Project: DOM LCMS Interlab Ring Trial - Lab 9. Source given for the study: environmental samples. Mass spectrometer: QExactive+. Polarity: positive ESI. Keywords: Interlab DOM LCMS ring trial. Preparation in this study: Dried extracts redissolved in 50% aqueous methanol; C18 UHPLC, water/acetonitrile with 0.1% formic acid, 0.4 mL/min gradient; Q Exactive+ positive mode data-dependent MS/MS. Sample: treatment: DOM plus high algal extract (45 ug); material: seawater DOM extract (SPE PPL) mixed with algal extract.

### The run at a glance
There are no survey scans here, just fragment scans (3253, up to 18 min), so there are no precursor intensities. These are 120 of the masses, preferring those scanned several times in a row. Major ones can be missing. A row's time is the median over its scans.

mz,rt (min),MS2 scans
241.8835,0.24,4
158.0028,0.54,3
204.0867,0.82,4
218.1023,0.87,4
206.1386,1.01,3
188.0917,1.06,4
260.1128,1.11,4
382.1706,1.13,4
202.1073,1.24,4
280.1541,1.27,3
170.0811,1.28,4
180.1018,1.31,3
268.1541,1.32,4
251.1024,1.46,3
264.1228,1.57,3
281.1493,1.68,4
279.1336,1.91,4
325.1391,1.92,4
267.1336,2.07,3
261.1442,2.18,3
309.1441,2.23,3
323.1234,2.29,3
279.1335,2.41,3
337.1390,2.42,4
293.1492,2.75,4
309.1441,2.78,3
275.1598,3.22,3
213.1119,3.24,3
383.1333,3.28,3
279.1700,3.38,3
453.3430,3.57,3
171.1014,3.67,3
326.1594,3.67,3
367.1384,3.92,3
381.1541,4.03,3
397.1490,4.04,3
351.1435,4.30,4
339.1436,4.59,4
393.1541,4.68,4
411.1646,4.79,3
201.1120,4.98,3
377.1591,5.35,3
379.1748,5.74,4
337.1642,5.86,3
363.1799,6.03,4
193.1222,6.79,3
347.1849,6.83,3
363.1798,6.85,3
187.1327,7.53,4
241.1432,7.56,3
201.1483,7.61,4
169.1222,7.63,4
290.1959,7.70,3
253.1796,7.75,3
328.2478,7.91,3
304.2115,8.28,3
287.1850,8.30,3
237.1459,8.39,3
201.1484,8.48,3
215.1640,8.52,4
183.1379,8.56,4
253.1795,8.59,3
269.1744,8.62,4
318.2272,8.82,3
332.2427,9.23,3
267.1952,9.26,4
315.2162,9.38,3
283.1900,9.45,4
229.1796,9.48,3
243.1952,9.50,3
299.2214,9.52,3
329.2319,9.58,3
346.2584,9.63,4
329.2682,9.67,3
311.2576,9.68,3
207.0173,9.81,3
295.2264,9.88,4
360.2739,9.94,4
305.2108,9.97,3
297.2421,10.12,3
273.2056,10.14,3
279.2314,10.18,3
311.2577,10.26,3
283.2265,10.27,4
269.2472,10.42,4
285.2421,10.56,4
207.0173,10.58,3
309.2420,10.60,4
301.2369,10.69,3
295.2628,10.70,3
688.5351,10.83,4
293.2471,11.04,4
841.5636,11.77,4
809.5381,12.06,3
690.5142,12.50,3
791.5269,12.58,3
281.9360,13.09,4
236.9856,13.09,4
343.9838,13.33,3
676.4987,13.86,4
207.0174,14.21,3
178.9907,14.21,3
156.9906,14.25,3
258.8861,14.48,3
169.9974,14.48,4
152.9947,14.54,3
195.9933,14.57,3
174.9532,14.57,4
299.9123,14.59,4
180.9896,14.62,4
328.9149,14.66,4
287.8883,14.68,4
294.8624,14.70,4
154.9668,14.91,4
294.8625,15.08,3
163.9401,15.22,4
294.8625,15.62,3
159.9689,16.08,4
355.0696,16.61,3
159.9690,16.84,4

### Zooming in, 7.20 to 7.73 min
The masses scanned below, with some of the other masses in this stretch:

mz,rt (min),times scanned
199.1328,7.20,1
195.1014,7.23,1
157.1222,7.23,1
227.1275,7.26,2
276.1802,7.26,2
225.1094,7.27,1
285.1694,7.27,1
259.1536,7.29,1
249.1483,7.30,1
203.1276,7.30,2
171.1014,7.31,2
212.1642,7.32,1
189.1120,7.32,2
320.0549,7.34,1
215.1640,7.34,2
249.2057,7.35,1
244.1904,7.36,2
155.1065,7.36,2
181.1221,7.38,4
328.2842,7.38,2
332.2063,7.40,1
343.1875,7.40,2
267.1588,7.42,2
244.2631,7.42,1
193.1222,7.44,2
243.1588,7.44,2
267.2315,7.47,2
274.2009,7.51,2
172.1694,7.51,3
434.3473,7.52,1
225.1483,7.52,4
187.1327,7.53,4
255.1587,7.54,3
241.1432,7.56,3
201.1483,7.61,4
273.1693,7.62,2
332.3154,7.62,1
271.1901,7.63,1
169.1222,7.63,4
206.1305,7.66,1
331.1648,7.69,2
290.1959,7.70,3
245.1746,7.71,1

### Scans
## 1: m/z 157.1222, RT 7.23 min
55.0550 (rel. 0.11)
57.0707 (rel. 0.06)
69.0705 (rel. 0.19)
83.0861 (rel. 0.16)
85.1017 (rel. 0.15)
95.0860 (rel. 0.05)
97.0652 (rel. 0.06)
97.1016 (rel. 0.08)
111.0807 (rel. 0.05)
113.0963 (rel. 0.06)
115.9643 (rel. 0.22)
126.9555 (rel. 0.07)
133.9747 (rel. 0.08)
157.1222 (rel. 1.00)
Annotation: Composition C9H17O2+; not identified further. Confidence 0.99.
Peaks: 55.0550 = C4H7+; 57.0707 = C4H9+; 69.0705 = C5H9+; 83.0861 = C6H11+; 85.1017 = C6H13+; 95.0860 = C7H11+; 97.0652 = C6H9O+; 97.1016 = C7H13+; 111.0807 = C7H11O+; 113.0963 = C7H13O+; 157.1222 = C9H17O2+ precursor

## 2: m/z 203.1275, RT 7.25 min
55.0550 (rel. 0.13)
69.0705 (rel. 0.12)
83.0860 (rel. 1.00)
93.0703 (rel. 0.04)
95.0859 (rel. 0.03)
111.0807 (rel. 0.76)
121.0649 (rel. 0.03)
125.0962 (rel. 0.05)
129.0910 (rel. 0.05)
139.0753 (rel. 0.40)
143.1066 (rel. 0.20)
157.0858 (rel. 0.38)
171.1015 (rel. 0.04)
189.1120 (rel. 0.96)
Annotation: Likely formula C10H18O4 ([M+H]+, ion C10H19O4+). Confidence 0.99.
Peaks: 55.0550 = C4H7+; 69.0705 = C5H9+; 83.0860 = C6H11+; 111.0807 = C7H11O+; 125.0962 = C8H13O+; 129.0910 = C7H13O2+; 139.0753 = C8H11O2+; 143.1066 = C8H15O2+; 157.0858 = C8H13O3+; 171.1015 = C9H15O3+; 189.1120 = C9H17O4+
Possible structures for C10H18O4 [M+H]+ (probability): 8-ethoxy-8-oxooctanoic acid, CCOC(=O)CCCCCCC(=O)O, p=0.18; Dimethyl suberate, COC(=O)CCCCCCC(=O)OC, p=0.13; Sebacic acid, O=C(O)CCCCCCCCC(=O)O, p=0.09; COC(=O)CCCCCCCC(=O)O, p=0.08; none of these, p=0.52

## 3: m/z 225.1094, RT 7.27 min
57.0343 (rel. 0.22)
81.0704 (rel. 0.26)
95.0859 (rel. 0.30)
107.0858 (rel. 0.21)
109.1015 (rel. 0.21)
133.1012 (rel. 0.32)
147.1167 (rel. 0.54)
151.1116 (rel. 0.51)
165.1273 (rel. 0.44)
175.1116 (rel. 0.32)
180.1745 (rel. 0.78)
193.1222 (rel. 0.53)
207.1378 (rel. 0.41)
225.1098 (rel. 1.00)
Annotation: Elutes with scan 2, and the two masses fit one molecule, C10H18O4, as [M+H]+ there and [M+Na]+ here. The ion is then C10H18NaO4+.
Peaks: 57.0343 = C3H5O+; 81.0704 = C6H9+; 95.0859 = C7H11+; 107.0858 = C8H11+; 109.1015 = C8H13+; 133.1012 = C10H13+; 151.1116 = C10H15O+; 225.1098 = C10H18NaO4+ precursor

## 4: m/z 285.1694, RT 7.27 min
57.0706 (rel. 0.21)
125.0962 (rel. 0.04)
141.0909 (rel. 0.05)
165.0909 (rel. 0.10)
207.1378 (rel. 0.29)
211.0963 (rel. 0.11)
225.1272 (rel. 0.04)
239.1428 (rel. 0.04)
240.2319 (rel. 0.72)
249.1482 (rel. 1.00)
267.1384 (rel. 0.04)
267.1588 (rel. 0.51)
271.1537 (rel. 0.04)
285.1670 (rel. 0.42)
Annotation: Likely formula C15H24O5 ([M+H]+, ion C15H25O5+). Confidence 0.81.
Peaks: 57.0706 = C4H9+; 141.0909 = C8H13O2+; 165.0909 = C10H13O2+; 207.1378 = C13H19O2+; 211.0963 = C11H15O4+; 249.1482 = C15H21O3+; 267.1588 = C15H23O4+; 285.1670 = C15H25O5+ precursor

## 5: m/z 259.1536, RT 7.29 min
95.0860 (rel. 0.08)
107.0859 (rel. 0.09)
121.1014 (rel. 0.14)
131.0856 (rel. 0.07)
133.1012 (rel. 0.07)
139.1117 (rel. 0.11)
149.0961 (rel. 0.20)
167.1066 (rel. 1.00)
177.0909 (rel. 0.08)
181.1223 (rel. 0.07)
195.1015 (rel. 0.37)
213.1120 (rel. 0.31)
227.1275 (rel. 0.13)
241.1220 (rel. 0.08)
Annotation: [M+H]+ of C13H22O5; a weak lead is dimethyl 4-oxoundecanedioate, COC(=O)CCCCCCC(=O)CCC(=O)OC or something close to it. Confidence 0.50.
Peaks: 95.0860 = C7H11+; 107.0859 = C8H11+; 121.1014 = C9H13+; 131.0856 = C10H11+; 133.1012 = C10H13+; 139.1117 = C9H15O+; 149.0961 = C10H13O+; 167.1066 = C10H15O2+; 177.0909 = C11H13O2+; 181.1223 = C11H17O2+; 195.1015 = C11H15O3+; 213.1120 = C11H17O4+; 227.1275 = C12H19O4+
Possible structures for C13H22O5 [M+H]+ (probability): dimethyl 4-oxoundecanedioate, COC(=O)CCCCCCC(=O)CCC(=O)OC, p=0.14; none of these, p=0.86

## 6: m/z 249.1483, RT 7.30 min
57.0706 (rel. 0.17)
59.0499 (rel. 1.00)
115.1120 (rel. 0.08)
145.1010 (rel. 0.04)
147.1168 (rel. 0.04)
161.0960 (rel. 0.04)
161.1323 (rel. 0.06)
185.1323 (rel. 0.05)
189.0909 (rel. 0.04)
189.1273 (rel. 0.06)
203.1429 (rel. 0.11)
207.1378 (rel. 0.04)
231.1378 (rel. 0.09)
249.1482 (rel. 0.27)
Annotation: Comes out with scan 4, and together they fit one molecule, C15H24O5, as [M+H]+ there and [M+H-2H2O]+ here. So this ion is probably C15H21O3+.
Peaks: 57.0706 = C4H9+; 59.0499 = C3H7O+; 115.1120 = C7H15O+; 147.1168 = C11H15+; 161.0960 = C11H13O+; 161.1323 = C12H17+; 185.1323 = C14H17+; 189.1273 = C13H17O+; 203.1429 = C14H19O+; 231.1378 = C15H19O2+; 249.1482 = C15H21O3+ precursor

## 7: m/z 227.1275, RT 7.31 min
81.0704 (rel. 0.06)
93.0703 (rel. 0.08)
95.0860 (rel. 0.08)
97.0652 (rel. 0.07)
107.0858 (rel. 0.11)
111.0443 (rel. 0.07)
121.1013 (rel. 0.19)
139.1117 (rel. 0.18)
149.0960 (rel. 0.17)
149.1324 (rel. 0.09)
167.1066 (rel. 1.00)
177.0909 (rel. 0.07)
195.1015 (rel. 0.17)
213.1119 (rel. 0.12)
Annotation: Likely formula C12H18O4 ([M+H]+, ion C12H19O4+). Confidence 0.97.
Peaks: 81.0704 = C6H9+; 93.0703 = C7H9+; 95.0860 = C7H11+; 97.0652 = C6H9O+; 107.0858 = C8H11+; 111.0443 = C6H7O2+; 121.1013 = C9H13+; 139.1117 = C9H15O+; 149.0960 = C10H13O+; 149.1324 = C11H17+; 167.1066 = C10H15O2+; 177.0909 = C11H13O2+; 195.1015 = C11H15O3+; 213.1119 = C11H17O4+

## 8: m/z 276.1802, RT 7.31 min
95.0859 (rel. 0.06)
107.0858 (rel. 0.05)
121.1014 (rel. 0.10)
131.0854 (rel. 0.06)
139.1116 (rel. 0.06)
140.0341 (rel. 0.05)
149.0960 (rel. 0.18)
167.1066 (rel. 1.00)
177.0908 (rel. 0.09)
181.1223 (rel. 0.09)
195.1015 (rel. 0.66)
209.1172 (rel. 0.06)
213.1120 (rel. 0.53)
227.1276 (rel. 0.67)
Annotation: Likely formula C13H22O5 ([M+NH4]+, ion C13H26NO5+). Confidence 0.99.
Peaks: 95.0859 = C7H11+; 107.0858 = C8H11+; 121.1014 = C9H13+; 131.0854 = C10H11+; 139.1116 = C9H15O+; 149.0960 = C10H13O+; 167.1066 = C10H15O2+; 177.0908 = C11H13O2+; 181.1223 = C11H17O2+; 195.1015 = C11H15O3+; 209.1172 = C12H17O3+; 213.1120 = C11H17O4+; 227.1276 = C12H19O4+
Possible structures for C13H22O5 [M+NH4]+ (probability): dimethyl 4-oxoundecanedioate, COC(=O)CCCCCCC(=O)CCC(=O)OC, p=0.43; dimethyl 6-oxoundecanedioate, COC(=O)CCCCC(=O)CCCCC(=O)OC, p=0.09; dimethyl 5-oxoundecanedioate, COC(=O)CCCCCC(=O)CCCC(=O)OC, p=0.06; dimethyl 2-(4-oxobutyl)heptanedioate, COC(=O)CCCCC(CCCC=O)C(=O)OC, p=0.06; none of these, p=0.36

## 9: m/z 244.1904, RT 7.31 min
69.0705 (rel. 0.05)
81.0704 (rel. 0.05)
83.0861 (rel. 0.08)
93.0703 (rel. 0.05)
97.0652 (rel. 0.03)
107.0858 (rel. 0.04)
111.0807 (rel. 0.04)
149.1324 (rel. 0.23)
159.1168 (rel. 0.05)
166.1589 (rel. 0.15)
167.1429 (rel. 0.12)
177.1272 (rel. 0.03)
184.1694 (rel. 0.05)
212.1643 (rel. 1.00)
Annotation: Likely formula C13H25NO3 ([M+H]+, ion C13H26NO3+). Confidence 1.00. Likely class: Fatty Acyls.
Peaks: 69.0705 = C5H9+; 81.0704 = C6H9+; 83.0861 = C6H11+; 93.0703 = C7H9+; 149.1324 = C11H17+; 159.1168 = C12H15+; 166.1589 = C11H20N+; 167.1429 = C11H19O+; 184.1694 = C11H22NO+; 212.1643 = C12H22NO2+

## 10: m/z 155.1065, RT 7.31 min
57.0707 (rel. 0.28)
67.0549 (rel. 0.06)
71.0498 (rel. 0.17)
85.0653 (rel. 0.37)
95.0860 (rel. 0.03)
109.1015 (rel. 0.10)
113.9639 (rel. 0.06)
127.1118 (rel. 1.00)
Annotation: Composition C9H15O2+; not identified further. Possibly formed in the source. Confidence 1.00.
Peaks: 57.0707 = C4H9+; 67.0549 = C5H7+; 71.0498 = C4H7O+; 85.0653 = C5H9O+; 109.1015 = C8H13+; 127.1118 = C8H15O+

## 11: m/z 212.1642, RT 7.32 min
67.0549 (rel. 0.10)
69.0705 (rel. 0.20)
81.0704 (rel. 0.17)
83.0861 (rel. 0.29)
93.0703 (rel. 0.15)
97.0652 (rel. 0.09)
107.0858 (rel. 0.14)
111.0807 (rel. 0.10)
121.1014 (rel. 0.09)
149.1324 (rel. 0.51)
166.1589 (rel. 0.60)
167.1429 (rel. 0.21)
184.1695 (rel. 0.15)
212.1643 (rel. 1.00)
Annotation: Composition C12H22NO2+; not identified further. Confidence 1.00.
Peaks: 67.0549 = C5H7+; 69.0705 = C5H9+; 81.0704 = C6H9+; 83.0861 = C6H11+; 93.0703 = C7H9+; 97.0652 = C6H9O+; 107.0858 = C8H11+; 111.0807 = C7H11O+; 121.1014 = C9H13+; 149.1324 = C11H17+; 166.1589 = C11H20N+; 167.1429 = C11H19O+; 184.1695 = C11H22NO+; 212.1643 = C12H22NO2+ precursor
Possible structures (probability): azacyclotridecane-2,13-dione, O=C1CCCCCCCCCCC(=O)N1 as [M+H]+, p=0.16; 12-amino-12-oxododecanoic acid, NC(=O)CCCCCCCCCCC(=O)O as [M+H-H2O]+ (in silico), p=0.09; none of these, p=0.75

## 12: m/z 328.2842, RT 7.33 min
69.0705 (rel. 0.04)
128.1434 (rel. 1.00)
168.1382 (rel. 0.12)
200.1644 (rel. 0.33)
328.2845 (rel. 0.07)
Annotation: Composition C19H38NO3+; not identified further. Confidence 0.98.
Peaks: 69.0705 = C5H9+; 128.1434 = C8H18N+; 168.1382 = C10H18NO+; 200.1644 = C11H22NO2+; 328.2845 = C19H38NO3+ precursor

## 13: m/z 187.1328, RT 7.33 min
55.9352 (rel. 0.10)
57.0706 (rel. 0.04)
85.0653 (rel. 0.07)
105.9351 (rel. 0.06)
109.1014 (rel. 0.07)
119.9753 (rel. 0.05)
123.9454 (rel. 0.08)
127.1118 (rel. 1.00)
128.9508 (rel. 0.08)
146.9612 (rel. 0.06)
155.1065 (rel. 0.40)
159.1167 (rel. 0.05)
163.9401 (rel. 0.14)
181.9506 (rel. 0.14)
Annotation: Likely formula C10H18O3 ([M+H]+, ion C10H19O3+). Confidence 0.99.
Peaks: 57.0706 = C4H9+; 85.0653 = C5H9O+; 109.1014 = C8H13+; 127.1118 = C8H15O+; 155.1065 = C9H15O2+
Possible structures for C10H18O3 [M+H]+ (probability): methyl 5-oxononanoate, CCCCC(=O)CCCC(=O)OC (in silico), p=0.11; none of these, p=0.89

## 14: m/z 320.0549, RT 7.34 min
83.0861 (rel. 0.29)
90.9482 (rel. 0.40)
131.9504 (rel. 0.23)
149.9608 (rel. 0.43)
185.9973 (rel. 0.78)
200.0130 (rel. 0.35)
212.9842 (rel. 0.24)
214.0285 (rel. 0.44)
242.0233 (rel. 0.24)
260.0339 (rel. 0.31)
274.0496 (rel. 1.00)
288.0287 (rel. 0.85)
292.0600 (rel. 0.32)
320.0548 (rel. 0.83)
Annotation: Likely iron adduct ion: FeC11H20O7+. Confidence 0.84.

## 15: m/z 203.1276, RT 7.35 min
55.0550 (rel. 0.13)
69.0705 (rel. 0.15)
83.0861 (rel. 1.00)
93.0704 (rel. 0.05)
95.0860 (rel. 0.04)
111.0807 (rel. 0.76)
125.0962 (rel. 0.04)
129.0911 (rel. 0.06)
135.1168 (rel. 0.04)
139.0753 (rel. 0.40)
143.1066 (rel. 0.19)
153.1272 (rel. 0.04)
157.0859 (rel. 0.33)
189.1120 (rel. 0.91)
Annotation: Likely formula C10H18O4 ([M+H]+, ion C10H19O4+). Confidence 0.98. Likely class: Fatty Acyls.
Peaks: 55.0550 = C4H7+; 69.0705 = C5H9+; 83.0861 = C6H11+; 93.0704 = C7H9+; 95.0860 = C7H11+; 111.0807 = C7H11O+; 125.0962 = C8H13O+; 129.0911 = C7H13O2+; 139.0753 = C8H11O2+; 143.1066 = C8H15O2+; 157.0859 = C8H13O3+; 189.1120 = C9H17O4+
Possible structures for C10H18O4 [M+H]+ (probability): 8-ethoxy-8-oxooctanoic acid, CCOC(=O)CCCCCCC(=O)O, p=0.18; Dimethyl suberate, COC(=O)CCCCCCC(=O)OC, p=0.13; Sebacic acid, O=C(O)CCCCCCCCC(=O)O, p=0.09; COC(=O)CCCCCCCC(=O)O, p=0.08; none of these, p=0.52

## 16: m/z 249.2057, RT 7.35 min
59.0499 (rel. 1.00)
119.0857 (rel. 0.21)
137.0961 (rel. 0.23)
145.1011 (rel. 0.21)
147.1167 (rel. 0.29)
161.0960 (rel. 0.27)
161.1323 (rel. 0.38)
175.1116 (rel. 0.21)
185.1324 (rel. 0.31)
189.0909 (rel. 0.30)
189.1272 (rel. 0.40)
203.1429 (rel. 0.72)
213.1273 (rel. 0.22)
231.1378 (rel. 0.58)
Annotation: Composition C13H29O4+; not identified further. This scan alone may not settle the call.

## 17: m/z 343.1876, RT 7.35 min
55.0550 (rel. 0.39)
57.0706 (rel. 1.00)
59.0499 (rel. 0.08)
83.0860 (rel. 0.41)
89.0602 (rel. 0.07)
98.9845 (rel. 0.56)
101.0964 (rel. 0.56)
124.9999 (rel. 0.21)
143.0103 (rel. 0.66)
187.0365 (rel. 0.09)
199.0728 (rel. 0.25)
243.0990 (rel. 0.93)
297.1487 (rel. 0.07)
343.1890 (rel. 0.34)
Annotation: Likely formula C14H31O7P ([M+H]+, ion C14H32O7P+). Confidence 0.94. Likely class: Organic phosphoric acids and derivatives.
Peaks: 55.0550 = C4H7+; 57.0706 = C4H9+; 59.0499 = C3H7O+; 83.0860 = C6H11+; 89.0602 = C4H9O2+; 98.9845 = H4O4P+; 101.0964 = C6H13O+; 124.9999 = C2H6O4P+; 143.0103 = C2H8O5P+; 187.0365 = C4H12O6P+; 199.0728 = C6H16O5P+; 243.0990 = C8H20O6P+; 343.1890 = C14H32O7P+ precursor

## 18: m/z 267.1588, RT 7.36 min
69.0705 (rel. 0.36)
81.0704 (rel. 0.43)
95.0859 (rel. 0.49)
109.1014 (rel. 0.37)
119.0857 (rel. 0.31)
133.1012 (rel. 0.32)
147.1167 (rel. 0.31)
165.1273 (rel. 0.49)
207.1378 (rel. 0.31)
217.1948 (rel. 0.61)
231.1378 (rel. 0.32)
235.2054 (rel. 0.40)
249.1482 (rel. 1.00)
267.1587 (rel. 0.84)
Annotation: Composition C15H23O4+; not identified further. Confidence 1.00.
Peaks: 69.0705 = C5H9+; 81.0704 = C6H9+; 95.0859 = C7H11+; 109.1014 = C8H13+; 119.0857 = C9H11+; 133.1012 = C10H13+; 147.1167 = C11H15+; 165.1273 = C11H17O+; 207.1378 = C13H19O2+; 231.1378 = C15H19O2+; 249.1482 = C15H21O3+; 267.1587 = C15H23O4+ precursor

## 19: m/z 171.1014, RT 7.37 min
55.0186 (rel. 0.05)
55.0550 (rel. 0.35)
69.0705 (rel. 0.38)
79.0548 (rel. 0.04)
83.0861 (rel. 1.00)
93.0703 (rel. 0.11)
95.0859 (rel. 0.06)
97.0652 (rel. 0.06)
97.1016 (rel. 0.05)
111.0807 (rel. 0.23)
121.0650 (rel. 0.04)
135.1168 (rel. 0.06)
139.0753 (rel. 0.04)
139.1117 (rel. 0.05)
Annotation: Composition C9H15O3+; not identified further. Confidence 1.00.
Peaks: 55.0186 = C3H3O+; 55.0550 = C4H7+; 69.0705 = C5H9+; 83.0861 = C6H11+; 93.0703 = C7H9+; 95.0859 = C7H11+; 97.0652 = C6H9O+; 97.1016 = C7H13+; 111.0807 = C7H11O+

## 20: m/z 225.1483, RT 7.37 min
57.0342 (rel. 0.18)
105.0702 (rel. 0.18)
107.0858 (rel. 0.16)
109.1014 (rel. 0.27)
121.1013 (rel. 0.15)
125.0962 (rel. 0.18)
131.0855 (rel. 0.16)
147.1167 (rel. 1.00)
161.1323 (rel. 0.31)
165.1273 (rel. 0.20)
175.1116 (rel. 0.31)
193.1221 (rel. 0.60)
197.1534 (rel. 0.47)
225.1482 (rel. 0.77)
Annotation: Composition C13H21O3+; not identified further. Confidence 1.00.
Peaks: 57.0342 = C3H5O+; 105.0702 = C8H9+; 107.0858 = C8H11+; 109.1014 = C8H13+; 121.1013 = C9H13+; 125.0962 = C8H13O+; 131.0855 = C10H11+; 147.1167 = C11H15+; 161.1323 = C12H17+; 165.1273 = C11H17O+; 175.1116 = C12H15O+; 193.1221 = C12H17O2+; 197.1534 = C12H21O2+; 225.1482 = C13H21O3+ precursor

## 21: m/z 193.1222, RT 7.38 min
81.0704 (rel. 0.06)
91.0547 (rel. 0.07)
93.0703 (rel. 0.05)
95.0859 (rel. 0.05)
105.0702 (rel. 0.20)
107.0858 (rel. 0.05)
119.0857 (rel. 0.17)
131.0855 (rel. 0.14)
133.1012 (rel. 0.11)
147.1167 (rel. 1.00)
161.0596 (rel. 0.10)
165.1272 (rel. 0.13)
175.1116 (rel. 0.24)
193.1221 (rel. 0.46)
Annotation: Composition C12H17O2+; not identified further. Confidence 1.00.
Peaks: 81.0704 = C6H9+; 91.0547 = C7H7+; 93.0703 = C7H9+; 95.0859 = C7H11+; 105.0702 = C8H9+; 107.0858 = C8H11+; 119.0857 = C9H11+; 131.0855 = C10H11+; 133.1012 = C10H13+; 147.1167 = C11H15+; 165.1272 = C11H17O+; 175.1116 = C12H15O+; 193.1221 = C12H17O2+ precursor

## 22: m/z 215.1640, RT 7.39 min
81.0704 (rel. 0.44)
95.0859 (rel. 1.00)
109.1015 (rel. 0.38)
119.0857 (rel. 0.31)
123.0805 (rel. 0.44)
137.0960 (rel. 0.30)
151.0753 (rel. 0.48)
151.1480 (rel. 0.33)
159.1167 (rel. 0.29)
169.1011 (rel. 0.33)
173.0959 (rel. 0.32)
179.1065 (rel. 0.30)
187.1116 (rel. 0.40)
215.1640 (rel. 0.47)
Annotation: Likely formula C12H22O3 ([M+H]+, ion C12H23O3+). Confidence 0.96.
Peaks: 81.0704 = C6H9+; 95.0859 = C7H11+; 109.1015 = C8H13+; 119.0857 = C9H11+; 137.0960 = C9H13O+; 151.1480 = C11H19+; 215.1640 = C12H23O3+ precursor

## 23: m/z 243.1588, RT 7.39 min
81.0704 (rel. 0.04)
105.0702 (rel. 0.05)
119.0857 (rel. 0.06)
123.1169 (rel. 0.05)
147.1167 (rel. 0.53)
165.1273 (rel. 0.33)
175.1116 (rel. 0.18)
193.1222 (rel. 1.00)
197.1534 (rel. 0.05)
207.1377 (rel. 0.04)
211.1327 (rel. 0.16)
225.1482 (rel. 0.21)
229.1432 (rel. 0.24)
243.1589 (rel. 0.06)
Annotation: Likely formula C13H22O4 ([M+H]+, ion C13H23O4+). Confidence 0.99.
Peaks: 105.0702 = C8H9+; 119.0857 = C9H11+; 123.1169 = C9H15+; 147.1167 = C11H15+; 165.1273 = C11H17O+; 175.1116 = C12H15O+; 193.1222 = C12H17O2+; 197.1534 = C12H21O2+; 211.1327 = C12H19O3+; 225.1482 = C13H21O3+; 229.1432 = C12H21O4+; 243.1589 = C13H23O4+ precursor

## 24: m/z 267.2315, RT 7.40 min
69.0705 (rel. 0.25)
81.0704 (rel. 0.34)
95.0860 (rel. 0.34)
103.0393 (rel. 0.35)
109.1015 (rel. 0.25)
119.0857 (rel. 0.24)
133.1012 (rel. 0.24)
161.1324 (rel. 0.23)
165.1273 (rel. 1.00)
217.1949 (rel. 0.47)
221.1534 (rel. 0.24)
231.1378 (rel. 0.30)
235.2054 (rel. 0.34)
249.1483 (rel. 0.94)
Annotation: Composition C17H31O2+; not identified further. Confidence 0.99.
Peaks: 69.0705 = C5H9+; 81.0704 = C6H9+; 95.0860 = C7H11+; 109.1015 = C8H13+; 119.0857 = C9H11+; 133.1012 = C10H13+; 165.1273 = C11H17O+; 217.1949 = C16H25+; 235.2054 = C16H27O+

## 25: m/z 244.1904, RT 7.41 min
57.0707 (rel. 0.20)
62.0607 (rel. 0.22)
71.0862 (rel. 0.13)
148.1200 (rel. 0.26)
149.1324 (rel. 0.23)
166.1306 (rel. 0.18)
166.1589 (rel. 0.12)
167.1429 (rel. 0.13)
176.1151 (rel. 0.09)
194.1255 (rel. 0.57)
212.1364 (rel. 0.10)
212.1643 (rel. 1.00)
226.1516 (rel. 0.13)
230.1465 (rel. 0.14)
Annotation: Best ion formula, uncertain: C13H26NO3+. Confidence 0.79.
Peaks: 57.0707 = C4H9+; 62.0607 = C2H8NO+; 71.0862 = C5H11+; 149.1324 = C11H17+; 166.1589 = C11H20N+; 167.1429 = C11H19O+; 212.1643 = C12H22NO2+

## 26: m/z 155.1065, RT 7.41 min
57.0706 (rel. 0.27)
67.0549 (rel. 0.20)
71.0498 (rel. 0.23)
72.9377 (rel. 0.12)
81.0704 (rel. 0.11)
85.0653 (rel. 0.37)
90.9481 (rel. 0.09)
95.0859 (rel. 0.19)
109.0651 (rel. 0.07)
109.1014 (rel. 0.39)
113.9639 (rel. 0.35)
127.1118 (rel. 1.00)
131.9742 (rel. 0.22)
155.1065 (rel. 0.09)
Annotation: Composition C9H15O2+; not identified further. Confidence 1.00.
Peaks: 57.0706 = C4H9+; 67.0549 = C5H7+; 71.0498 = C4H7O+; 81.0704 = C6H9+; 85.0653 = C5H9O+; 95.0859 = C7H11+; 109.0651 = C7H9O+; 109.1014 = C8H13+; 127.1118 = C8H15O+; 155.1065 = C9H15O2+ precursor

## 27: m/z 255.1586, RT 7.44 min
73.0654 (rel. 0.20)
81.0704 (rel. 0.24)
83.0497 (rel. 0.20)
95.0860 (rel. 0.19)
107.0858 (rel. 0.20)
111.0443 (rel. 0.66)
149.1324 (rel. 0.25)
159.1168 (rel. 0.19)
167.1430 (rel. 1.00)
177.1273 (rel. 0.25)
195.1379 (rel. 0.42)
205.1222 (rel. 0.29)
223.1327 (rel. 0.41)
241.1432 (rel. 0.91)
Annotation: Likely formula C14H22O4 ([M+H]+, ion C14H23O4+). Confidence 0.81.
Peaks: 73.0654 = C4H9O+; 81.0704 = C6H9+; 83.0497 = C5H7O+; 95.0860 = C7H11+; 107.0858 = C8H11+; 111.0443 = C6H7O2+; 149.1324 = C11H17+; 159.1168 = C12H15+; 167.1430 = C11H19O+; 177.1273 = C12H17O+; 195.1379 = C12H19O2+; 205.1222 = C13H17O2+; 223.1327 = C13H19O3+; 241.1432 = C13H21O4+

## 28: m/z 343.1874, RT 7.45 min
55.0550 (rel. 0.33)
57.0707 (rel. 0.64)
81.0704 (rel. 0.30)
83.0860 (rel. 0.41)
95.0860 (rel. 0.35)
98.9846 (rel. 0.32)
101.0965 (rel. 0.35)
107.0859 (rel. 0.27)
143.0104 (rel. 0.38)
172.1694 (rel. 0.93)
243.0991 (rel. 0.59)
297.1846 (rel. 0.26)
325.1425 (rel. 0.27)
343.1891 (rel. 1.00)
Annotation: Likely formula C14H31O7P ([M+H]+, ion C14H32O7P+). This scan alone may not settle the call. Confidence 0.74.
Peaks: 55.0550 = C4H7+; 57.0707 = C4H9+; 81.0704 = C6H9+; 83.0860 = C6H11+; 95.0860 = C7H11+; 98.9846 = H4O4P+; 101.0965 = C6H13O+; 107.0859 = C8H11+; 143.0104 = C2H8O5P+; 243.0991 = C8H20O6P+; 343.1891 = C14H32O7P+ precursor
Possible structures for C14H31O7P [M+H]+ (probability): bis(2-butoxyethyl) 2-hydroxyethyl phosphate, CCCCOCCOP(=O)(OCCO)OCCOCCCC, p=0.21; none of these, p=0.79

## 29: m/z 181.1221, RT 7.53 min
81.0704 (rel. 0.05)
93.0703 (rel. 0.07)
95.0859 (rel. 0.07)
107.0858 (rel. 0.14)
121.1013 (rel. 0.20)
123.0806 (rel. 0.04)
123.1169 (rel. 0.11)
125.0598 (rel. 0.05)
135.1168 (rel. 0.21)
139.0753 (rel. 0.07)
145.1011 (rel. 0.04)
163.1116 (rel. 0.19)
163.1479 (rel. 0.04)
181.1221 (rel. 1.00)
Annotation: [M+H]+ of C11H16O2, probably Dihydroactinidiolide, CC1(C)CCCC2(C)OC(=O)C=C12. Confidence 0.81. Likely class: Benzofurans.
Peaks: 81.0704 = C6H9+; 93.0703 = C7H9+; 95.0859 = C7H11+; 107.0858 = C8H11+; 121.1013 = C9H13+; 123.0806 = C8H11O+; 123.1169 = C9H15+; 125.0598 = C7H9O2+; 135.1168 = C10H15+; 139.0753 = C8H11O2+; 145.1011 = C11H13+; 163.1116 = C11H15O+; 181.1221 = C11H17O2+ precursor
Possible structures for C11H16O2 [M+H]+ (probability): Dihydroactinidiolide, CC1(C)CCCC2(C)OC(=O)C=C12, p=0.81; none of these, p=0.19

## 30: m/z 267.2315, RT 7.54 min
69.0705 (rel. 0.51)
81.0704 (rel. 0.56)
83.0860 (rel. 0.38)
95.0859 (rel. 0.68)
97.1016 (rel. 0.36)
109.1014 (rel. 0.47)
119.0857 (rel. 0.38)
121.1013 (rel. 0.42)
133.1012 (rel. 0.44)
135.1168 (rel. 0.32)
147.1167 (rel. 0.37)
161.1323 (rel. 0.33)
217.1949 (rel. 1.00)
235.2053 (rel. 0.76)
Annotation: Tentatively the lipid FA 16:1;O methyl ester (C17H32O3, [M+H-H2O]+). Confidence 0.55.
Peaks: 69.0705 = C5H9+; 81.0704 = C6H9+; 83.0860 = C6H11+; 95.0859 = C7H11+; 97.1016 = C7H13+; 109.1014 = C8H13+; 119.0857 = C9H11+; 121.1013 = C9H13+; 133.1012 = C10H13+; 135.1168 = C10H15+; 217.1949 = C16H25+; 235.2053 = C16H27O+

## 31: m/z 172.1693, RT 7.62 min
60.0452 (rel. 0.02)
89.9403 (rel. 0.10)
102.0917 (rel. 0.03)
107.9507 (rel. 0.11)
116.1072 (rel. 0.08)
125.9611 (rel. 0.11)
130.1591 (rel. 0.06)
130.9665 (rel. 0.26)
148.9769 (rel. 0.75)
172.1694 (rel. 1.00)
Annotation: Best ion formula, uncertain: C10H22NO+. Much of the strong signal is not assigned to this ion.

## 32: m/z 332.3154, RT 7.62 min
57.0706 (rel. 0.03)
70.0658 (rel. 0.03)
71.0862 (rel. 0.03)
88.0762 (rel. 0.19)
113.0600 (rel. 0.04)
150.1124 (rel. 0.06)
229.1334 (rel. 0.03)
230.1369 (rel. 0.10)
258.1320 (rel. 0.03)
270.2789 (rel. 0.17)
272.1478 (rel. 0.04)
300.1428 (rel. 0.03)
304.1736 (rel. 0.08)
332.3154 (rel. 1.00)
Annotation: Likely formula C19H41NO3 ([M+H]+, ion C19H42NO3+). Confidence 0.83.
Peaks: 57.0706 = C4H9+; 70.0658 = C4H8N+; 71.0862 = C5H11+; 88.0762 = C4H10NO+; 113.0600 = C6H9O2+; 150.1124 = C6H16NO3+; 270.2789 = C17H36NO+; 332.3154 = C19H42NO3+ precursor
Possible structures for C19H41NO3 [M+H]+ (probability): CCCCCCCCCCCCCN(CCO)CCOCCO (in silico), p=0.18; none of these, p=0.82

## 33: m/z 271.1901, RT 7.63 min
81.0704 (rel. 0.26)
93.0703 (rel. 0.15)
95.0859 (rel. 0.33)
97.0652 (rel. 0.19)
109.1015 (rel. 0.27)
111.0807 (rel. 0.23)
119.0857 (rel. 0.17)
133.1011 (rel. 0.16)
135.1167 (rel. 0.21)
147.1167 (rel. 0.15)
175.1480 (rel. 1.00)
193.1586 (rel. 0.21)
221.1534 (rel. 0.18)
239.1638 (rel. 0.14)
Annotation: Likely formula C15H26O4 ([M+H]+, ion C15H27O4+). Confidence 0.86.
Peaks: 81.0704 = C6H9+; 93.0703 = C7H9+; 95.0859 = C7H11+; 97.0652 = C6H9O+; 109.1015 = C8H13+; 111.0807 = C7H11O+; 119.0857 = C9H11+; 133.1011 = C10H13+; 135.1167 = C10H15+; 147.1167 = C11H15+; 175.1480 = C13H19+; 193.1586 = C13H21O+; 221.1534 = C14H21O2+; 239.1638 = C14H23O3+

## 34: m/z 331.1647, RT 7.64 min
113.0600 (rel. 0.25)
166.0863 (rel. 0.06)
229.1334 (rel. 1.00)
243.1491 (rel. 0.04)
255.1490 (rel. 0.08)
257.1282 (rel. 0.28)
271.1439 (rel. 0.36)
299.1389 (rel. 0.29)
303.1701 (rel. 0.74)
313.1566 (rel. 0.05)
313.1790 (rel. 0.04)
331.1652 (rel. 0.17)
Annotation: Likely formula C18H22N2O4 ([M+H]+, ion C18H23N2O4+). Confidence 0.86.
Peaks: 113.0600 = C6H9O2+; 166.0863 = C9H12NO2+; 229.1334 = C14H17N2O+; 255.1490 = C16H19N2O+; 257.1282 = C15H17N2O2+; 271.1439 = C16H19N2O2+; 299.1389 = C17H19N2O3+; 303.1701 = C17H23N2O3+; 331.1652 = C18H23N2O4+ precursor

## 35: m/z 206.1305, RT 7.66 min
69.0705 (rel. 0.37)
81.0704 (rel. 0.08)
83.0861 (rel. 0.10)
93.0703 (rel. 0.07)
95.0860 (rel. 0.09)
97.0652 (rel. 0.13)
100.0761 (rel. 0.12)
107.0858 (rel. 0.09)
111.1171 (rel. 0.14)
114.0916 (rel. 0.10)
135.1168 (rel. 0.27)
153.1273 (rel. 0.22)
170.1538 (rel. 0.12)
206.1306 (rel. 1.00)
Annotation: Losses from the precursor: HCl to 170.1538. Small ions: 153.1273 C10H17O+, 135.1168 C10H15+, 114.0916 C6H12NO+, 111.1171 C8H15+, 107.0858 C8H11+, 100.0761 C5H10NO+, 97.0652 C6H9O+, 95.0860 C7H11+, 93.0703 C7H9+, 83.0861 C6H11+, 81.0704 C6H9+. No confident formula. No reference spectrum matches.

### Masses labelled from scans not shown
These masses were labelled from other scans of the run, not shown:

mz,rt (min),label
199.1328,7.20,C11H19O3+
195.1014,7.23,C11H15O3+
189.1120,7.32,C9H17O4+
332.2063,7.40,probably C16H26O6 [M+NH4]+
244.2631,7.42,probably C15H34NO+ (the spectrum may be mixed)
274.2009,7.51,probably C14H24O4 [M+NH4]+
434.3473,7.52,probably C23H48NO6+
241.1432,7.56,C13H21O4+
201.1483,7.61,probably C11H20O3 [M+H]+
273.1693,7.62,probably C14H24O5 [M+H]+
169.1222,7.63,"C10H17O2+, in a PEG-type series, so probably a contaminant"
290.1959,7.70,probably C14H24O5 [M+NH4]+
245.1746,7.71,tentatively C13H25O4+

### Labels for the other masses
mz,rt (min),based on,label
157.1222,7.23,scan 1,C9H17O2+
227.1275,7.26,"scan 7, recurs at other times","probably C12H18O4 [M+H]+ (perhaps background, or a peak's tail)"
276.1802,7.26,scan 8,probably C13H22O5 [M+NH4]+
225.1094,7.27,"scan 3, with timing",probably [M+Na]+ of the molecule that gives 203.1276 (C10H18O4)
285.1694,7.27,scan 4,probably C15H24O5 [M+H]+
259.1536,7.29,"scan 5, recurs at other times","tentatively dimethyl 4-oxoundecanedioate or an isomer, C13H22O5 [M+H]+ (perhaps background, or a peak's tail)"
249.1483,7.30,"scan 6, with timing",probably [M+H-2H2O]+ of the molecule that gives 285.1694 (C15H24O5)
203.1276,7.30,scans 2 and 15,probably C10H18O4 [M+H]+
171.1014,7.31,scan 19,C9H15O3+
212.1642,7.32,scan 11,C12H22NO2+
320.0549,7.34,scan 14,probably an iron adduct ion
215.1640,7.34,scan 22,probably C12H22O3 [M+H]+
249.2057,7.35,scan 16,probably C13H29O4+
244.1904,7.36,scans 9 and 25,probably C13H25NO3 [M+H]+
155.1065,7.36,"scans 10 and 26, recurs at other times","C9H15O2+ (perhaps background, or a peak's tail)"
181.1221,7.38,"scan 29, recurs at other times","likely Dihydroactinidiolide, C11H16O2 [M+H]+ (perhaps background, or a peak's tail)"
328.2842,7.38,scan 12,C19H38NO3+
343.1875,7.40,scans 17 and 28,probably C14H31O7P [M+H]+
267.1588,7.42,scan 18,C15H23O4+
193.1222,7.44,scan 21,C12H17O2+
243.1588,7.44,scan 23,probably C13H22O4 [M+H]+
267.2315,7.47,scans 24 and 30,"tentatively FA 16:1;O methyl ester, C17H32O3 [M+H-H2O]+"
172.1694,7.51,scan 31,tentatively C10H22NO+ (the spectrum may be mixed)
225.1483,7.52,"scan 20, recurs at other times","C13H21O3+ (perhaps background, or a peak's tail)"
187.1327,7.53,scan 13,probably C10H18O3 [M+H]+
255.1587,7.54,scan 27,probably C14H22O4 [M+H]+
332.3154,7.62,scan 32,probably C19H41NO3 [M+H]+
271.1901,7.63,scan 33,probably C15H26O4 [M+H]+
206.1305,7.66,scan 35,unknown
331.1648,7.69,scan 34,probably C18H22N2O4 [M+H]+

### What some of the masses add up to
- At 7.27 min, 2 masses probably come from one molecule, C15H24O5: 285.1694 [M+H]+ and 249.1483 [M+H-2H2O]+.
- At 7.30 min, 2 masses probably come from one molecule, C10H18O4: 203.1276 [M+H]+ and 225.1094 [M+Na]+.